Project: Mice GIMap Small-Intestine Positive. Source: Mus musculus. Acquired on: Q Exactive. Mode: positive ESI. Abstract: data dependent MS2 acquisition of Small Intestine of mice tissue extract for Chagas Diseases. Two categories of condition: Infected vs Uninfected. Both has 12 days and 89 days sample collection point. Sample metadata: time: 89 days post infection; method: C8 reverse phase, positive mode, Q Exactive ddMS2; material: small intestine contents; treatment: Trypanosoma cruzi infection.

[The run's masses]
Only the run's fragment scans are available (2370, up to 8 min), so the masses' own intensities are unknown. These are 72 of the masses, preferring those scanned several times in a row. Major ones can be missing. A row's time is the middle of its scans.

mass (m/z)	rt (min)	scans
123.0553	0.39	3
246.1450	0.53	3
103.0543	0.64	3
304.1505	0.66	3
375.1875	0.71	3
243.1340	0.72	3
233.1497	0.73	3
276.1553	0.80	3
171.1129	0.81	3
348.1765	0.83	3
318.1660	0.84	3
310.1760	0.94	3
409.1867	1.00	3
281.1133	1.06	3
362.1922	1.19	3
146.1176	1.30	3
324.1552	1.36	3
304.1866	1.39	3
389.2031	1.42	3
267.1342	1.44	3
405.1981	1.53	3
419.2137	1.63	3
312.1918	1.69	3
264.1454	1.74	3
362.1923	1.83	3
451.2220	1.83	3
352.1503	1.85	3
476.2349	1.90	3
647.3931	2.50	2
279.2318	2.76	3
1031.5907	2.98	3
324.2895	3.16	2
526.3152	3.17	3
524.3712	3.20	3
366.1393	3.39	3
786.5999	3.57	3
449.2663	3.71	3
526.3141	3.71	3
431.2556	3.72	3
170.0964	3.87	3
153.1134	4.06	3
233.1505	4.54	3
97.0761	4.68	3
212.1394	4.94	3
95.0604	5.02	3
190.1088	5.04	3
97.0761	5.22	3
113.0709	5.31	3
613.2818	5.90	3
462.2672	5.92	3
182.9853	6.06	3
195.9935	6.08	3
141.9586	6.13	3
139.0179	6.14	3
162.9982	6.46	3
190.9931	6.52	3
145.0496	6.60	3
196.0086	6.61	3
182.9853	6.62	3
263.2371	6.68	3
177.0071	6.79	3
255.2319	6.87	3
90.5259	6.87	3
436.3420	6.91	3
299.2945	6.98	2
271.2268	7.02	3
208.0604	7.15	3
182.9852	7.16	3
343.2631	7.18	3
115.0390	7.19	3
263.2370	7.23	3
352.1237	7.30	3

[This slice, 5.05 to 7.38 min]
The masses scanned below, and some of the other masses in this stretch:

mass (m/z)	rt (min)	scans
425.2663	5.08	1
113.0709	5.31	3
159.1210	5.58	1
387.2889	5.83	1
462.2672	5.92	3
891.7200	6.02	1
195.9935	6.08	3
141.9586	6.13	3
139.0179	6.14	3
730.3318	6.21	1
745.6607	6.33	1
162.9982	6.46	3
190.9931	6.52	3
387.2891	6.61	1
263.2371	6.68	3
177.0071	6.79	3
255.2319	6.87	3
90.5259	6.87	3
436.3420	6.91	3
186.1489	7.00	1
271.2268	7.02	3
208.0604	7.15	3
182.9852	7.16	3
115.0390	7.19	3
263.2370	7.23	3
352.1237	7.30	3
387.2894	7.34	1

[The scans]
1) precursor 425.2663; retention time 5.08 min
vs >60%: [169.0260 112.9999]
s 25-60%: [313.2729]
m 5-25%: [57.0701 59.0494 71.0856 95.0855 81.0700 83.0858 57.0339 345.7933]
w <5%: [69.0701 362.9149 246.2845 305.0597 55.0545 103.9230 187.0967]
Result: [M+H]+ of C20H41O7P; a weak lead is CCCCCCCCCCCCCCCC(=O)OCC(O)COP(=O)(O)OC or something close to it. (p = 0.67). Class: Glycerophospholipids.
Peak formulas, by exact mass:
- 57.0339 = C3H5O+
- 57.0701 = C4H9+
- 59.0494 = C3H7O+
- 69.0701 = C5H9+
- 71.0856 = C5H11+
- 81.0700 = C6H9+
- 83.0858 = C6H11+
- 95.0855 = C7H11+
- 112.9999 = CH6O4P+
- 169.0260 = C4H10O5P+
- 313.2729 = C19H37O3+

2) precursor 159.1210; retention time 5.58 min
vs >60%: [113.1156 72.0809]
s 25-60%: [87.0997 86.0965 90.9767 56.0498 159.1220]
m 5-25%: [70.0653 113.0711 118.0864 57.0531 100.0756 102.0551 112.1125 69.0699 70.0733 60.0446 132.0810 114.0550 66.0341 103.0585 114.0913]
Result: Likely formula C8H15NO2 ([M+H]+, ion C8H16NO2+). What was isolated is the M+1 isotope of that ion. (p = 0.81)

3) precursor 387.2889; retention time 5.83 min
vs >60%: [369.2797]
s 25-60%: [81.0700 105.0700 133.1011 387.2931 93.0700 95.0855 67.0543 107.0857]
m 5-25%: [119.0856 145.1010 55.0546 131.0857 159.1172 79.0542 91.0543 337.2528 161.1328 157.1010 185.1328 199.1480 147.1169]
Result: Likely COC(=O)CCC(C)C1CCC2C3C(O)C(O)C4CC(O)CCC4(C)C3CCC12C or a close isomer (C25H42O5, [M+H-2H2O]+). (p = 0.80). Class: Steroids and steroid derivatives.
Chance of each structure:
- COC(=O)CCC(C)C1CCC2C3C(O)C(O)C4CC(O)CCC4(C)C3CCC12C as [M+H-2H2O]+ 0.22
- COC(=O)CCC(C)C1CCC2C3C(O)CC4(O)CC(O)CCC4(C)C3CCC12C as [M+H-2H2O]+ 0.08
- COC(=O)CCC(C)C1CCC2C3CC(=O)C4CC(O)CCC4(C)C3CCC12C as [M+H-H2O]+ 0.04
- none of these 0.66
Peak formulas, by exact mass:
- 55.0546 = C4H7+
- 67.0543 = C5H7+
- 79.0542 = C6H7+
- 81.0700 = C6H9+
- 91.0543 = C7H7+
- 93.0700 = C7H9+
- 95.0855 = C7H11+
- 105.0700 = C8H9+
- 107.0857 = C8H11+
- 119.0856 = C9H11+
- 131.0857 = C10H11+
- 133.1011 = C10H13+
- 145.1010 = C11H13+
- 147.1169 = C11H15+
- 157.1010 = C12H13+
- 159.1172 = C12H15+
- 161.1328 = C12H17+
- 185.1328 = C14H17+
- 199.1480 = C15H19+
- 337.2528 = C24H33O+
- 369.2797 = C25H37O2+
- 387.2931 = precursor

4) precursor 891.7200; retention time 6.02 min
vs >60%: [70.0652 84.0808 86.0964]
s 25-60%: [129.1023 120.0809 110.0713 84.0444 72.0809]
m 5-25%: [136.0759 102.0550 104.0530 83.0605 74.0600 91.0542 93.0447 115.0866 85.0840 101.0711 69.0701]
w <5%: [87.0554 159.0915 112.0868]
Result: Fragments with one fitting formula: 136.0759 C8H10NO+, 129.1023 C6H13N2O+, 120.0809 C8H10N+, 115.0866 C5H11N2O+, 110.0713 C5H8N3+, 102.0550 C4H8NO2+, 101.0711 C4H9N2O+, 93.0447 C5H5N2+, 91.0542 C7H7+, 86.0964 C5H12N+, 84.0808 C5H10N+, 84.0444 C4H6NO+, 83.0605 C4H7N2+, 74.0600 C3H8NO+, 72.0809 C4H10N+, 70.0652 C4H8N+, 69.0701 C5H9+.

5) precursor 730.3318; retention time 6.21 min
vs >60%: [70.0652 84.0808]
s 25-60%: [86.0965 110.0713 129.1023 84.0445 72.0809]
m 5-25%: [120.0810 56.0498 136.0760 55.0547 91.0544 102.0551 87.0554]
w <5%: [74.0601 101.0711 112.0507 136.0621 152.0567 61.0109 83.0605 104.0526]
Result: Fragments with one fitting formula: 136.0760 C8H10NO+, 129.1023 C6H13N2O+, 120.0810 C8H10N+, 110.0713 C5H8N3+, 102.0551 C4H8NO2+, 91.0544 C7H7+, 87.0554 C3H7N2O+, 86.0965 C5H12N+, 84.0808 C5H10N+, 84.0445 C4H6NO+, 72.0809 C4H10N+, 70.0652 C4H8N+, 56.0498 C3H6N+, 55.0547 C4H7+.

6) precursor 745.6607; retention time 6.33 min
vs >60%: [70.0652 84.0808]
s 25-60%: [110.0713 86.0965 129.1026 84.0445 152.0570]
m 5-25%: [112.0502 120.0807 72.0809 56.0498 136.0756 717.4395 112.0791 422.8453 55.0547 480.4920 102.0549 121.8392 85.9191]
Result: Fragments with one fitting formula: 136.0756 C8H10NO+, 129.1026 C6H13N2O+, 120.0807 C8H10N+, 112.0502 C4H6N3O+, 110.0713 C5H8N3+, 102.0549 C4H8NO2+, 86.0965 C5H12N+, 84.0808 C5H10N+, 84.0445 C4H6NO+, 72.0809 C4H10N+, 70.0652 C4H8N+, 56.0498 C3H6N+, 55.0547 C4H7+.

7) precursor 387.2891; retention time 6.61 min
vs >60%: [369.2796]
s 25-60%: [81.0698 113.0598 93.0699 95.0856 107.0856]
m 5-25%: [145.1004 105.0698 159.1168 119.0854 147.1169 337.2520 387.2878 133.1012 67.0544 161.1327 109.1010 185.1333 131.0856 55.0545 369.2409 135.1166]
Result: [M+H-2H2O]+ of C25H42O5; a weak lead is Cholic Acid, Methyl Ester, COC(=O)CCC(C)C1CCC2C3C(O)CC4CC(O)CCC4(C)C3CC(O)C12C or something close to it. (p = 0.68). Class: Steroids and steroid derivatives.
Peak formulas, by exact mass:
- 55.0545 = C4H7+
- 67.0544 = C5H7+
- 81.0698 = C6H9+
- 93.0699 = C7H9+
- 95.0856 = C7H11+
- 105.0698 = C8H9+
- 107.0856 = C8H11+
- 109.1010 = C8H13+
- 113.0598 = C6H9O2+
- 119.0854 = C9H11+
- 131.0856 = C10H11+
- 133.1012 = C10H13+
- 135.1166 = C10H15+
- 145.1004 = C11H13+
- 147.1169 = C11H15+
- 159.1168 = C12H15+
- 161.1327 = C12H17+
- 185.1333 = C14H17+
- 337.2520 = C24H33O+
- 369.2796 = C25H37O2+
- 387.2878 = precursor

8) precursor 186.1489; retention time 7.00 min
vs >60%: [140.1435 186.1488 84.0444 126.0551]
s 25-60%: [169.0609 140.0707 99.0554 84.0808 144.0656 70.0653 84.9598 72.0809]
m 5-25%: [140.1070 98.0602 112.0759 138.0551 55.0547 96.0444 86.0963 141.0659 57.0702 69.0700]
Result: Likely formula C10H19NO2 ([M+H]+, ion C10H20NO2+). (p = 0.77).
Chance of each structure for C10H19NO2 [M+H]+:
- 3-methyl-2-(pent-4-enylamino)butanoic acid, C=CCCCNC(C(=O)O)C(C)C 0.06
- 2-(cyclopentylamino)-3-methylbutanoic acid, CC(C)C(NC1CCCC1)C(=O)O 0.05
- 3-methyl-2-(3-methylbut-2-enylamino)butanoic acid, CC(C)=CCNC(C(=O)O)C(C)C 0.04
- none of these 0.85
Peak formulas, by exact mass:
- 55.0547 = C4H7+
- 57.0702 = C4H9+
- 69.0700 = C5H9+
- 70.0653 = C4H8N+
- 72.0809 = C4H10N+
- 84.0444 = C4H6NO+
- 84.0808 = C5H10N+
- 86.0963 = C5H12N+
- 96.0444 = C5H6NO+
- 98.0602 = C5H8NO+
- 112.0759 = C6H10NO+
- 140.1070 = C8H14NO+
- 140.1435 = C9H18N+
- 186.1488 = precursor

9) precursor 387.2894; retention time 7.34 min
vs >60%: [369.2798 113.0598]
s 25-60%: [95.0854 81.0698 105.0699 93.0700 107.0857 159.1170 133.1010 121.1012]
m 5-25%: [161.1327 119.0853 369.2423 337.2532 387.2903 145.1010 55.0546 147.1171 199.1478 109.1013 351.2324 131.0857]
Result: [M+H-2H2O]+ of C25H42O5; a weak lead is Cholic Acid, Methyl Ester, COC(=O)CCC(C)C1CCC2C3C(O)CC4CC(O)CCC4(C)C3CC(O)C12C or something close to it. (p = 0.66). Class: Steroids and steroid derivatives.
Peak formulas, by exact mass:
- 55.0546 = C4H7+
- 81.0698 = C6H9+
- 93.0700 = C7H9+
- 95.0854 = C7H11+
- 105.0699 = C8H9+
- 107.0857 = C8H11+
- 109.1013 = C8H13+
- 113.0598 = C6H9O2+
- 119.0853 = C9H11+
- 121.1012 = C9H13+
- 131.0857 = C10H11+
- 133.1010 = C10H13+
- 145.1010 = C11H13+
- 147.1171 = C11H15+
- 159.1170 = C12H15+
- 161.1327 = C12H17+
- 199.1478 = C15H19+
- 337.2532 = C24H33O+
- 369.2798 = C25H37O2+
- 387.2903 = precursor

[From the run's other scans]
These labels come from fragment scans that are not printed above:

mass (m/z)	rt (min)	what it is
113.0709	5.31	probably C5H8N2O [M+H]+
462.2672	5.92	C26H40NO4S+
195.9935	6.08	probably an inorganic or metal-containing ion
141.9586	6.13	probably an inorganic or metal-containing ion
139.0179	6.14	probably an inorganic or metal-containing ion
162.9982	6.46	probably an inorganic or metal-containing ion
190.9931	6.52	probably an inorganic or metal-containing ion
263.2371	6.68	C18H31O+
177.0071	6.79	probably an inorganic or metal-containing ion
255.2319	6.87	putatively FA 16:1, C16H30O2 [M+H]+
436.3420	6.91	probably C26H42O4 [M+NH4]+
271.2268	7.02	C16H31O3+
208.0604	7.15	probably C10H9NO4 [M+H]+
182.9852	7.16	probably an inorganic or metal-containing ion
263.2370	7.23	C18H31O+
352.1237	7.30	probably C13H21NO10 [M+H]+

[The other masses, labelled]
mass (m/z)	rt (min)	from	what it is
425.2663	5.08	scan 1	tentatively CCCCCCCCCCCCCCCC(=O)OCC(O)COP(=O)(O)OC or an isomer, C20H41O7P [M+H]+
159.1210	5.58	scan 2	perhaps an isotope peak of C8H16NO2+
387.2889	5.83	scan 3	likely COC(=O)CCC(C)C1CCC2C3C(O)C(O)C4CC(O)CCC4(C)C3CCC12C or an isomer, C25H42O5 [M+H-2H2O]+
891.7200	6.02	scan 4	unassigned
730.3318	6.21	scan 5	unassigned
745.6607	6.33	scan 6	unassigned
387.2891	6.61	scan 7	tentatively Cholic Acid, Methyl Ester or an isomer, C25H42O5 [M+H-2H2O]+
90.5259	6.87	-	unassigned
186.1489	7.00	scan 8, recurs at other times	probably C10H19NO2 [M+H]+ (perhaps background, or a peak's tail)
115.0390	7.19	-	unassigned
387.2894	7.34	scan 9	tentatively Cholic Acid, Methyl Ester or an isomer, C25H42O5 [M+H-2H2O]+